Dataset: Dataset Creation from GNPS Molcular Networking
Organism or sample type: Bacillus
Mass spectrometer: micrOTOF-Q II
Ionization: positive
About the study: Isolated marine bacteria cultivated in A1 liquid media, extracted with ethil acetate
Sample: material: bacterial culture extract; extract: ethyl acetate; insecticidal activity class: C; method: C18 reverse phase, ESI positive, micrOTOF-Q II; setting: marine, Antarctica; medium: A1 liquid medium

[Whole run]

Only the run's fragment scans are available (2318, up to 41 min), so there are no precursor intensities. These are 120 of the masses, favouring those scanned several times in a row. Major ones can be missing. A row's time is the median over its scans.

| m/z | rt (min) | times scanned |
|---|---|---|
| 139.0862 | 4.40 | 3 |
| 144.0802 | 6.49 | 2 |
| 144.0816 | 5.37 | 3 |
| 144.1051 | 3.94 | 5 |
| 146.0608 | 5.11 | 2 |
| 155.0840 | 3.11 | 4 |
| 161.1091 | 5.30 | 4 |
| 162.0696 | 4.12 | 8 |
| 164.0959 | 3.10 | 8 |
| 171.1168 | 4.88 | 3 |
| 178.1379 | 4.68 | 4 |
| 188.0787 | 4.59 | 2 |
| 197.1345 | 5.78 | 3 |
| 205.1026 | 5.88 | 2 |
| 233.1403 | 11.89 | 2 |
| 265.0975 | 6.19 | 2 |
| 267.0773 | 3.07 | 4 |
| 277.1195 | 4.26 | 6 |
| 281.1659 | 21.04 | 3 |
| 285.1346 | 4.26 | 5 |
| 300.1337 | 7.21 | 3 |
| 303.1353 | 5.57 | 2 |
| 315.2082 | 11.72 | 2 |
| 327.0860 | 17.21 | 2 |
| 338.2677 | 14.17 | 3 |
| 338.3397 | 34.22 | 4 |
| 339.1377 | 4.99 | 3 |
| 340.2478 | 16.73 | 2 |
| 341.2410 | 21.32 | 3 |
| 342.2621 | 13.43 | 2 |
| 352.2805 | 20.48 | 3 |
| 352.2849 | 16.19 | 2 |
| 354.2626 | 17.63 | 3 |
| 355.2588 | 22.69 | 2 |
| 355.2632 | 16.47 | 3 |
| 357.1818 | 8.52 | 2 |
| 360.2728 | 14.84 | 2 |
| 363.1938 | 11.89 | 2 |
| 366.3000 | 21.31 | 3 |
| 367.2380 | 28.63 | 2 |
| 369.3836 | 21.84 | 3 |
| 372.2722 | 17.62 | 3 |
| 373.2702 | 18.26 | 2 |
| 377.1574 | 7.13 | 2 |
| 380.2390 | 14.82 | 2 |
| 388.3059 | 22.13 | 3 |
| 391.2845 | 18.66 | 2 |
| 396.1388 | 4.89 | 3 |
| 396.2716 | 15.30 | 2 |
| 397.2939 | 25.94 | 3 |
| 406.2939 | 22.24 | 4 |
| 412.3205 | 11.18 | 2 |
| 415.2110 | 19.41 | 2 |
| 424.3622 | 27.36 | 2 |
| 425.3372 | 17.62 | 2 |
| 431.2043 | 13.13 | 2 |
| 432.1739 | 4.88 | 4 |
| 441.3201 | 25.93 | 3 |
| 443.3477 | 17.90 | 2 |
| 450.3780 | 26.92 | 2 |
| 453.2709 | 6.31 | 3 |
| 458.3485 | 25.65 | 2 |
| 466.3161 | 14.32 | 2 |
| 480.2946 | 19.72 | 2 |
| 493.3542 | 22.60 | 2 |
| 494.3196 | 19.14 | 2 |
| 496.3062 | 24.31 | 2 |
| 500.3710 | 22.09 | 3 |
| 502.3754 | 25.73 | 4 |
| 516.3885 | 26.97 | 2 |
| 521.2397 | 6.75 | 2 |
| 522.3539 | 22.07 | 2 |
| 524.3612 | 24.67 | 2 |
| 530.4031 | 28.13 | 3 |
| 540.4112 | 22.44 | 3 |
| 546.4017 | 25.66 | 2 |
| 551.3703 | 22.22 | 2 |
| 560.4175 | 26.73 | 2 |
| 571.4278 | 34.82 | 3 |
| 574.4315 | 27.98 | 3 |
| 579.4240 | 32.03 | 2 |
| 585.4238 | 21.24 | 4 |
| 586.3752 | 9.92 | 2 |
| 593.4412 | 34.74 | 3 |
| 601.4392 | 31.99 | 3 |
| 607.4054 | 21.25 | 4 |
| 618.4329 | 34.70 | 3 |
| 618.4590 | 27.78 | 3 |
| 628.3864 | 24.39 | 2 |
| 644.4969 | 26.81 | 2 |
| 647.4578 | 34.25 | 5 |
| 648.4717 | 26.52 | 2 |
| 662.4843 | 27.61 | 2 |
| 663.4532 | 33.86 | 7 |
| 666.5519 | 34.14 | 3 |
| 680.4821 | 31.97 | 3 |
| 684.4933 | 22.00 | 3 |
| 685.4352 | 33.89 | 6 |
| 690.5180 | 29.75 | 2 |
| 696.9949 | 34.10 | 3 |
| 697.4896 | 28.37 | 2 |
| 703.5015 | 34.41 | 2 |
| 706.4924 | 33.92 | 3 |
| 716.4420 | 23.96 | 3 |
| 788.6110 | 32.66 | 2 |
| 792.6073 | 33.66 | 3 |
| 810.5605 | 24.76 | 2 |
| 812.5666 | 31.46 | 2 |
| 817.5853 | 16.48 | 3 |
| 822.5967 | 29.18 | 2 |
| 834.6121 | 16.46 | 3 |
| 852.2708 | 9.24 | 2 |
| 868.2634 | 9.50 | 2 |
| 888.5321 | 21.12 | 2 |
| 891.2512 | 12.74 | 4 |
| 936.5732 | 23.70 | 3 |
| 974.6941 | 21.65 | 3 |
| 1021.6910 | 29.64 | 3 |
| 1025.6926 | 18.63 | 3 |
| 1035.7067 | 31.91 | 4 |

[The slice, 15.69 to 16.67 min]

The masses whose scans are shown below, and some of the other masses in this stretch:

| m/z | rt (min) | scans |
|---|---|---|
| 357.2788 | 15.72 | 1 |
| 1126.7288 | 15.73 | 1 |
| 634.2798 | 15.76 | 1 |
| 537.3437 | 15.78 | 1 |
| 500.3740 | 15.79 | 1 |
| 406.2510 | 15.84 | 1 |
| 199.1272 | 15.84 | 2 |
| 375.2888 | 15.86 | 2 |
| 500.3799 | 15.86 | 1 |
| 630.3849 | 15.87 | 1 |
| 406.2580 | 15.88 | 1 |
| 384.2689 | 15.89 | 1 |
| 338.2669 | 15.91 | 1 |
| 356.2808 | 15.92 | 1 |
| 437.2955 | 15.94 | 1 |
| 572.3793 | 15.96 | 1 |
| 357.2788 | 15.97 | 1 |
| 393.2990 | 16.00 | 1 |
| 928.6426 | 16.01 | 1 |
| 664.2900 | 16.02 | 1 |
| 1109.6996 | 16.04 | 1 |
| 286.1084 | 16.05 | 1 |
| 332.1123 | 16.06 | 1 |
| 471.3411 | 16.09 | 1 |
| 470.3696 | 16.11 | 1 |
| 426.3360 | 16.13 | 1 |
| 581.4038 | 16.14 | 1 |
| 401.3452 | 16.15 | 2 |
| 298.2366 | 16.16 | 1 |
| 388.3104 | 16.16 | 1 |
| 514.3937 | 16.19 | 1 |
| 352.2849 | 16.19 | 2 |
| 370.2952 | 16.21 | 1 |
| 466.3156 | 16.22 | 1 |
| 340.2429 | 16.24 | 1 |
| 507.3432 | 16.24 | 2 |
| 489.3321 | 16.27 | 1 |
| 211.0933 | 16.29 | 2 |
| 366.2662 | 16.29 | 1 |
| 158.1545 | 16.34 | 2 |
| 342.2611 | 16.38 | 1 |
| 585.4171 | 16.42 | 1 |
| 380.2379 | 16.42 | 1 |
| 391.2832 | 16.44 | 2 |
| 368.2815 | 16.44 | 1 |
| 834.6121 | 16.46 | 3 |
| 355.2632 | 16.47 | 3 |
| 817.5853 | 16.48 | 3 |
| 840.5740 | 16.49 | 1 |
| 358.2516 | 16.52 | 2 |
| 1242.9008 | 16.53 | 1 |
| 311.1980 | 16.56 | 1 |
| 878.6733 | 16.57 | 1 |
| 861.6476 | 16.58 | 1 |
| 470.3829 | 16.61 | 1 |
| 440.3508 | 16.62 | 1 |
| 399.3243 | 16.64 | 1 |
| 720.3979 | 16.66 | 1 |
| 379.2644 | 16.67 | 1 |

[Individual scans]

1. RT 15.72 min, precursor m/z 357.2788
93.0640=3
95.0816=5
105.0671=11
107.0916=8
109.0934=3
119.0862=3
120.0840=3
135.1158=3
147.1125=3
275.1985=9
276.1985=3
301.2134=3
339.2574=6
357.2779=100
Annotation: Best ion formula, uncertain: C24H37O2+. This ion alone may not settle the call.

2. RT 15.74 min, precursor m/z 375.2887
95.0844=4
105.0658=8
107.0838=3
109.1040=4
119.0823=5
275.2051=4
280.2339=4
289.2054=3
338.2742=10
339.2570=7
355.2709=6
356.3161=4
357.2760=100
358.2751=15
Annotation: Ion C24H39O3+, likely [M+H]+ of C24H38O3; structure open. Class: Steroids and steroid derivatives.
Peak assignments: 95.0844 C7H11+; 357.2760 C24H37O2+ (H2O lost)

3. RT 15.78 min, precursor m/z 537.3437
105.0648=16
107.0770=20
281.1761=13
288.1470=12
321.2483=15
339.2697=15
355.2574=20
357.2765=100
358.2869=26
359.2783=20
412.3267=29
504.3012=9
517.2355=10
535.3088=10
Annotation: Best ion formula, uncertain: C30H49O8+.
Peak assignments: 281.1761 C16H25O4+; 339.2697 C24H35O+; 355.2574 C24H35O2+; 357.2765 C24H37O2+

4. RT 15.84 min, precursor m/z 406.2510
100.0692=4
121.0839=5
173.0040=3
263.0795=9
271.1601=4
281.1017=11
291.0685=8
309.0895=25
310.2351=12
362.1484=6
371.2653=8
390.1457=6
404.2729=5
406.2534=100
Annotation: By mass alone: 121.0839 C5H13O3+.

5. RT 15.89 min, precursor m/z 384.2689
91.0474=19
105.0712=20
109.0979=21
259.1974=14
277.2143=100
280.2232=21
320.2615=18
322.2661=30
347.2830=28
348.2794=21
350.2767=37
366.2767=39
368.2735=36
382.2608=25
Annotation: Neutral losses: H2S to 350.2767.

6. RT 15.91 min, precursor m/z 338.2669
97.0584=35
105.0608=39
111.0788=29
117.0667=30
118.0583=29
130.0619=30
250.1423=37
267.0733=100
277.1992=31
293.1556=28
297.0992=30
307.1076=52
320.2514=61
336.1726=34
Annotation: Best ion formula, uncertain: C20H36NO3+. This ion alone may not settle the call. Much of the strong signal is not assigned to this ion.

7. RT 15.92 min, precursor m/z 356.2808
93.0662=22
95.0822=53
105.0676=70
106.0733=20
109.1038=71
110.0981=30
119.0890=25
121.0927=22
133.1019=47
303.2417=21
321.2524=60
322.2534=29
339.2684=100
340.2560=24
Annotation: Best ion formula, uncertain: C20H38NO4+. Much of the strong signal is not assigned to this ion.

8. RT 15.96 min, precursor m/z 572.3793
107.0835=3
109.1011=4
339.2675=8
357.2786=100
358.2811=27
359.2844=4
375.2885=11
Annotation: Ion formula C30H54NO9+; adduct and structure open. Much of the strong signal is not assigned to this ion.

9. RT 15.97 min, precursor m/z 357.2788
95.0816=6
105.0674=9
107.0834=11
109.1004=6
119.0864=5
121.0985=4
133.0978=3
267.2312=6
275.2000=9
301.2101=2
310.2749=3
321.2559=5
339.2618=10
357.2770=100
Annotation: Best ion formula, uncertain: C24H37O2+. This ion alone may not settle the call.

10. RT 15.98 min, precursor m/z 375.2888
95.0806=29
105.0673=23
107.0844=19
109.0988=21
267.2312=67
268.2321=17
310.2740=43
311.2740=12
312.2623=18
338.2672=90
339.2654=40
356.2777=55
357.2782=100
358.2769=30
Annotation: Ion formula C24H39O3+; adduct and structure open. Much of the strong signal is not assigned to this ion.

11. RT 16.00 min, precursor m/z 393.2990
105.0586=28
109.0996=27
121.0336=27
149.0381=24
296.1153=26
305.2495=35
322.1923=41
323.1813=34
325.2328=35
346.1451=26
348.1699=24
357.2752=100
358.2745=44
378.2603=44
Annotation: Best ion formula, uncertain: C24H41O4+. Much of the strong signal is not assigned to this ion.

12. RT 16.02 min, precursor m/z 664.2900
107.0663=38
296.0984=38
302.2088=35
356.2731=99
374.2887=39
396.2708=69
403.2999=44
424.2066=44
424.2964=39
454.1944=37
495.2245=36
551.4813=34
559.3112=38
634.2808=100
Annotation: Neutral losses: CH2O to 634.2808.

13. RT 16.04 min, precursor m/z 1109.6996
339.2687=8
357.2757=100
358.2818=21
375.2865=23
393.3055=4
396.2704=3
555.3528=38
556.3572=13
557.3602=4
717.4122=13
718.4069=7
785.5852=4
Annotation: Ion C60H101O18+, likely [2M+H]+ of C30H50O9; structure open. This ion alone may not settle the call.
Peak assignments: 339.2687 C24H35O+; 357.2757 C24H37O2+; 375.2865 C24H39O3+; 717.4122 C40H61O11+

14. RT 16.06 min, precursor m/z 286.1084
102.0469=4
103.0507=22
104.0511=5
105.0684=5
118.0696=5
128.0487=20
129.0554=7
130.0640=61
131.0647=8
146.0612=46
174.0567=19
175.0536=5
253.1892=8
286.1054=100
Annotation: Best ion formula, uncertain: C16H16NO4+.
Peak assignments: 105.0684 C8H9+; 128.0487 C9H6N+; 129.0554 C6H9O3+; 130.0640 C9H8N+; 146.0612 C9H8NO+; 286.1054 C16H16NO4+ (precursor)

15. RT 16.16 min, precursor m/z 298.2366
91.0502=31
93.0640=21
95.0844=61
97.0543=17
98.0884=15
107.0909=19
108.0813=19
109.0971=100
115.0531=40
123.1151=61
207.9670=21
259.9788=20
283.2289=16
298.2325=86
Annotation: Ion formula C17H32NO3+; adduct and structure open. This scan alone may not settle the call.

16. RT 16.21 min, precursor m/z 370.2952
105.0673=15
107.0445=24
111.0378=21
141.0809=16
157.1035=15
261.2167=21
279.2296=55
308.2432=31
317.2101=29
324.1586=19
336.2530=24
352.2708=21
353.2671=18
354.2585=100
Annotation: Best ion formula, uncertain: C21H40NO4+. Much of the strong signal is not assigned to this ion.

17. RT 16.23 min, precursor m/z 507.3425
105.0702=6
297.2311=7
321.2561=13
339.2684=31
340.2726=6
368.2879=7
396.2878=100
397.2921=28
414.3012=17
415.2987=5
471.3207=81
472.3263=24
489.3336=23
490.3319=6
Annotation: Ion C28H47N2O6+, likely [M+H]+ of C28H46N2O6; structure open. Class: Steroids and steroid derivatives.
Peak assignments: 105.0702 C8H9+; 297.2311 C20H29N2+; 339.2684 C24H35O+; 396.2878 C26H38NO2+; 414.3012 C26H40NO3+ (C2H7NO3 lost); 415.2987 C23H43O6+ (C5H4N2 lost); 471.3207 C28H43N2O4+ (2 H2O lost); 489.3336 C28H45N2O5+ (H2O lost)

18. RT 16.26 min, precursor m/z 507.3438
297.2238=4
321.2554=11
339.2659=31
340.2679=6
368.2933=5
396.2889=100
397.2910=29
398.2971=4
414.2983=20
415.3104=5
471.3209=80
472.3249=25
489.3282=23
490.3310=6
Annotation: Ion C28H47N2O6+, likely [M+H]+ of C28H46N2O6; structure open. Class: Steroids and steroid derivatives.
Peak assignments: 321.2554 C19H33N2O2+; 368.2933 C25H38NO+; 396.2889 C26H38NO2+; 414.2983 C26H40NO3+ (C2H7NO3 lost); 415.3104 C22H43N2O5+ (C6H4O lost); 471.3209 C28H43N2O4+ (2 H2O lost); 489.3282 C28H45N2O5+ (H2O lost)

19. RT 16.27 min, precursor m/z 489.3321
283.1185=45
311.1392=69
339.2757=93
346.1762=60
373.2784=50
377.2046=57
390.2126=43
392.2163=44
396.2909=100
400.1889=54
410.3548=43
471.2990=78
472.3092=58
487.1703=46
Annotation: Ion formula C28H45N2O5+; adduct and structure open. This ion alone may not settle the call.

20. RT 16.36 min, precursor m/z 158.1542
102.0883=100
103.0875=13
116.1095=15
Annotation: Best ion formula, uncertain: C9H20NO+. Much of the strong signal is not assigned to this ion.

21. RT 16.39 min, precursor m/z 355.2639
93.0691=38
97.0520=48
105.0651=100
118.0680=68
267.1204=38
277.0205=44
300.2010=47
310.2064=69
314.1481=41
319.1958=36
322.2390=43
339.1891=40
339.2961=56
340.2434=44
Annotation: Neutral losses: C2H7N to 310.2064.

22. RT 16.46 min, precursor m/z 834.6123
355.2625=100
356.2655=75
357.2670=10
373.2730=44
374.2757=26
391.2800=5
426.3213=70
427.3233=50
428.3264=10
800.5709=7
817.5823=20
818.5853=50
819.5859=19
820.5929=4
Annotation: Ion formula C48H84NO10+; adduct and structure open.
Peak assignments: 355.2625 C24H35O2+; 373.2730 C24H37O3+; 391.2800 C24H39O4+; 426.3213 C24H44NO5+; 800.5709 C47H78NO9+; 817.5823 C48H81O10+ (NH3 lost); 820.5929 C47H82NO10+ (CH2 lost)

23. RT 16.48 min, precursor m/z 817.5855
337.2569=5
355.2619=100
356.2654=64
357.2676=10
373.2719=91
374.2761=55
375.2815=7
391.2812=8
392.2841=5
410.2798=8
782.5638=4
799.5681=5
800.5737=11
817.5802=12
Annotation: Ion formula C48H81O10+; adduct and structure open.
Peak assignments: 337.2569 C17H37O6+; 355.2619 C24H35O2+; 373.2719 C24H37O3+; 391.2812 C24H39O4+; 799.5681 C48H79O9+ (H2O lost); 817.5802 C48H81O10+ (precursor)

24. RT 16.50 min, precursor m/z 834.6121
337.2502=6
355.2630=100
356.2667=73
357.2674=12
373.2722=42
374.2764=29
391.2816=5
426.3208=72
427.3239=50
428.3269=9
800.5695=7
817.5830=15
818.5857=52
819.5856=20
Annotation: Ion formula C48H84NO10+; adduct and structure open.
Peak assignments: 337.2502 C24H33O+; 355.2630 C24H35O2+; 373.2722 C24H37O3+; 391.2816 C24H39O4+; 426.3208 C24H44NO5+; 800.5695 C47H78NO9+; 817.5830 C48H81O10+ (NH3 lost)

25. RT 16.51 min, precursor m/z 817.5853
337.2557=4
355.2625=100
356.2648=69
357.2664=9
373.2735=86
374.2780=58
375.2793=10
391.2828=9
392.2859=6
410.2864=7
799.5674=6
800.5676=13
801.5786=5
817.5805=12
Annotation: Ion formula C48H81O10+; adduct and structure open.
Peak assignments: 355.2625 C24H35O2+; 373.2735 C24H37O3+; 391.2828 C24H39O4+; 799.5674 C48H79O9+ (H2O lost); 817.5805 C48H81O10+ (precursor)

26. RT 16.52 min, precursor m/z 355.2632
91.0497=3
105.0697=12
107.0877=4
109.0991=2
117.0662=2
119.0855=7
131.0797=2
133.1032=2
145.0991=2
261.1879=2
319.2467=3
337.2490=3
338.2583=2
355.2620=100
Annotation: Best ion formula, uncertain: C24H35O2+.
Peak assignments: 105.0697 C8H9+; 109.0991 C8H13+; 119.0855 C9H11+; 145.0991 C11H13+; 337.2490 C24H33O+ (H2O lost); 355.2620 C24H35O2+ (precursor)

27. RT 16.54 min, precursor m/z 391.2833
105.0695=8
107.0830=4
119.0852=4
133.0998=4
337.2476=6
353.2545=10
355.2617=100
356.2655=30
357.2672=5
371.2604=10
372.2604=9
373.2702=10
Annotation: [M+H-H2O]+ of C24H40O5; probably cholic acid, CC(CCC(=O)O)C1CCC2C3C(O)CC4CC(O)CCC4(C)C3CC(O)C12C or a near isomer.
Peak assignments: 105.0695 C8H9+; 133.0998 C10H13+; 337.2476 C24H33O+ (3 H2O lost); 355.2617 C24H35O2+ (2 H2O lost); 373.2702 C24H37O3+ (H2O lost)

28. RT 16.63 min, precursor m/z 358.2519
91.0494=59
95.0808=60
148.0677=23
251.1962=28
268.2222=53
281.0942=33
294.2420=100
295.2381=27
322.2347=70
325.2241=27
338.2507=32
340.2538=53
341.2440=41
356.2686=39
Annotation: Unknown.

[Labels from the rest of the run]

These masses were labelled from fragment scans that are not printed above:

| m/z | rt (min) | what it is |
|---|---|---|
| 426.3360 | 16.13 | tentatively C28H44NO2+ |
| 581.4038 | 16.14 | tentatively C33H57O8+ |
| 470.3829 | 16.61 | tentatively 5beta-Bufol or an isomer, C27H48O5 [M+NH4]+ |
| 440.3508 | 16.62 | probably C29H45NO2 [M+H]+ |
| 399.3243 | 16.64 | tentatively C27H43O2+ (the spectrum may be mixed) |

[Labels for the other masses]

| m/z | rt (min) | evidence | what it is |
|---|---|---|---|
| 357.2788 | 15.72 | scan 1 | tentatively C24H37O2+ |
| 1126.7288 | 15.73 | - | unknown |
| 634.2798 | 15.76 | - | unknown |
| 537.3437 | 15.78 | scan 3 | tentatively C30H49O8+ |
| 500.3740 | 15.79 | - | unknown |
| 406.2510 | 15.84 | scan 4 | unknown |
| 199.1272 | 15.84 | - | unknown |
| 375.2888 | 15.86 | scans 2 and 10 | probably C24H38O3 [M+H]+ |
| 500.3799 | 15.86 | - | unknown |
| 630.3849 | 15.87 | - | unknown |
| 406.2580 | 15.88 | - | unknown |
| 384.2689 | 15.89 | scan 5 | unknown |
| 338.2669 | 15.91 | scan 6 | tentatively C20H36NO3+ (the spectrum may be mixed) |
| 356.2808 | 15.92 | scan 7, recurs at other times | tentatively C20H38NO4+ (the spectrum may be mixed) (perhaps background, or a peak's tail) |
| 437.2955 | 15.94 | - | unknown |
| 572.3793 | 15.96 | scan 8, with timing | probably [M+NH4]+ of the molecule that gives 1109.6996 (C30H50O9) |
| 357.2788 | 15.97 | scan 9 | tentatively C24H37O2+ |
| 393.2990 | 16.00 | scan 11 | tentatively C24H41O4+ (the spectrum may be mixed) |
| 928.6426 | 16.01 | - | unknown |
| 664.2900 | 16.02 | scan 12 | unknown |
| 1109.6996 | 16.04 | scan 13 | probably C30H50O9 [2M+H]+ |
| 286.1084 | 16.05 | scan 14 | tentatively C16H16NO4+ |
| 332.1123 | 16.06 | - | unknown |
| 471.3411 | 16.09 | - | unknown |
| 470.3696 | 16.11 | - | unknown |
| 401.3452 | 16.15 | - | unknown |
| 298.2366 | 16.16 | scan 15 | probably C17H32NO3+ |
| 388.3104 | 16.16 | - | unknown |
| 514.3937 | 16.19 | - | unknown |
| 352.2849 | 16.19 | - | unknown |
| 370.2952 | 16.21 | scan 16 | tentatively C21H40NO4+ (the spectrum may be mixed) |
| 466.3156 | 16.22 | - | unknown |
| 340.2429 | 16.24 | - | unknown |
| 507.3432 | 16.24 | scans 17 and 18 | probably C28H46N2O6 [M+H]+ |
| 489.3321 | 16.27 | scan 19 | probably C28H45N2O5+ |
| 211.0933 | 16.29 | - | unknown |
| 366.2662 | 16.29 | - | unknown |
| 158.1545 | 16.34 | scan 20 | tentatively C9H20NO+ (the spectrum may be mixed) |
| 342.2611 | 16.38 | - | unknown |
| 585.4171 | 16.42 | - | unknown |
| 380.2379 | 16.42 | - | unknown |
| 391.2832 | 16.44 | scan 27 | likely cholic acid or an isomer, C24H40O5 [M+H-H2O]+ |
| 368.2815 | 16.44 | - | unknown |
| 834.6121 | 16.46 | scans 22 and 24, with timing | probably [2M+NH4]+ of the molecule that gives 391.2832 (likely cholic acid or an isomer) |
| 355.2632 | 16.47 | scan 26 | tentatively C24H35O2+ |
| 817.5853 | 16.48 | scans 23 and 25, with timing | probably [2M+H]+ of the molecule that gives 391.2832 (likely cholic acid or an isomer) |
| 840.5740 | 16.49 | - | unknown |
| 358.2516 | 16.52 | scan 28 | unknown |
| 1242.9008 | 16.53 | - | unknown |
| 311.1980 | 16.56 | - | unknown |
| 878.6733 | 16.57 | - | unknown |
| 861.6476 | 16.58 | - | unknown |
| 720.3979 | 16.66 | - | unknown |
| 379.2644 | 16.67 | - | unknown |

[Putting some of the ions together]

- At 16.04 min, 2 masses probably come from one molecule, C30H50O9: 1109.6996 [2M+H]+ and 572.3793 [M+NH4]+.
- At 16.44 min, 3 masses probably come from one molecule, likely cholic acid or an isomer (C24H40O5): 391.2832 [M+H-H2O]+, 817.5853 [2M+H]+ and 834.6121 [2M+NH4]+.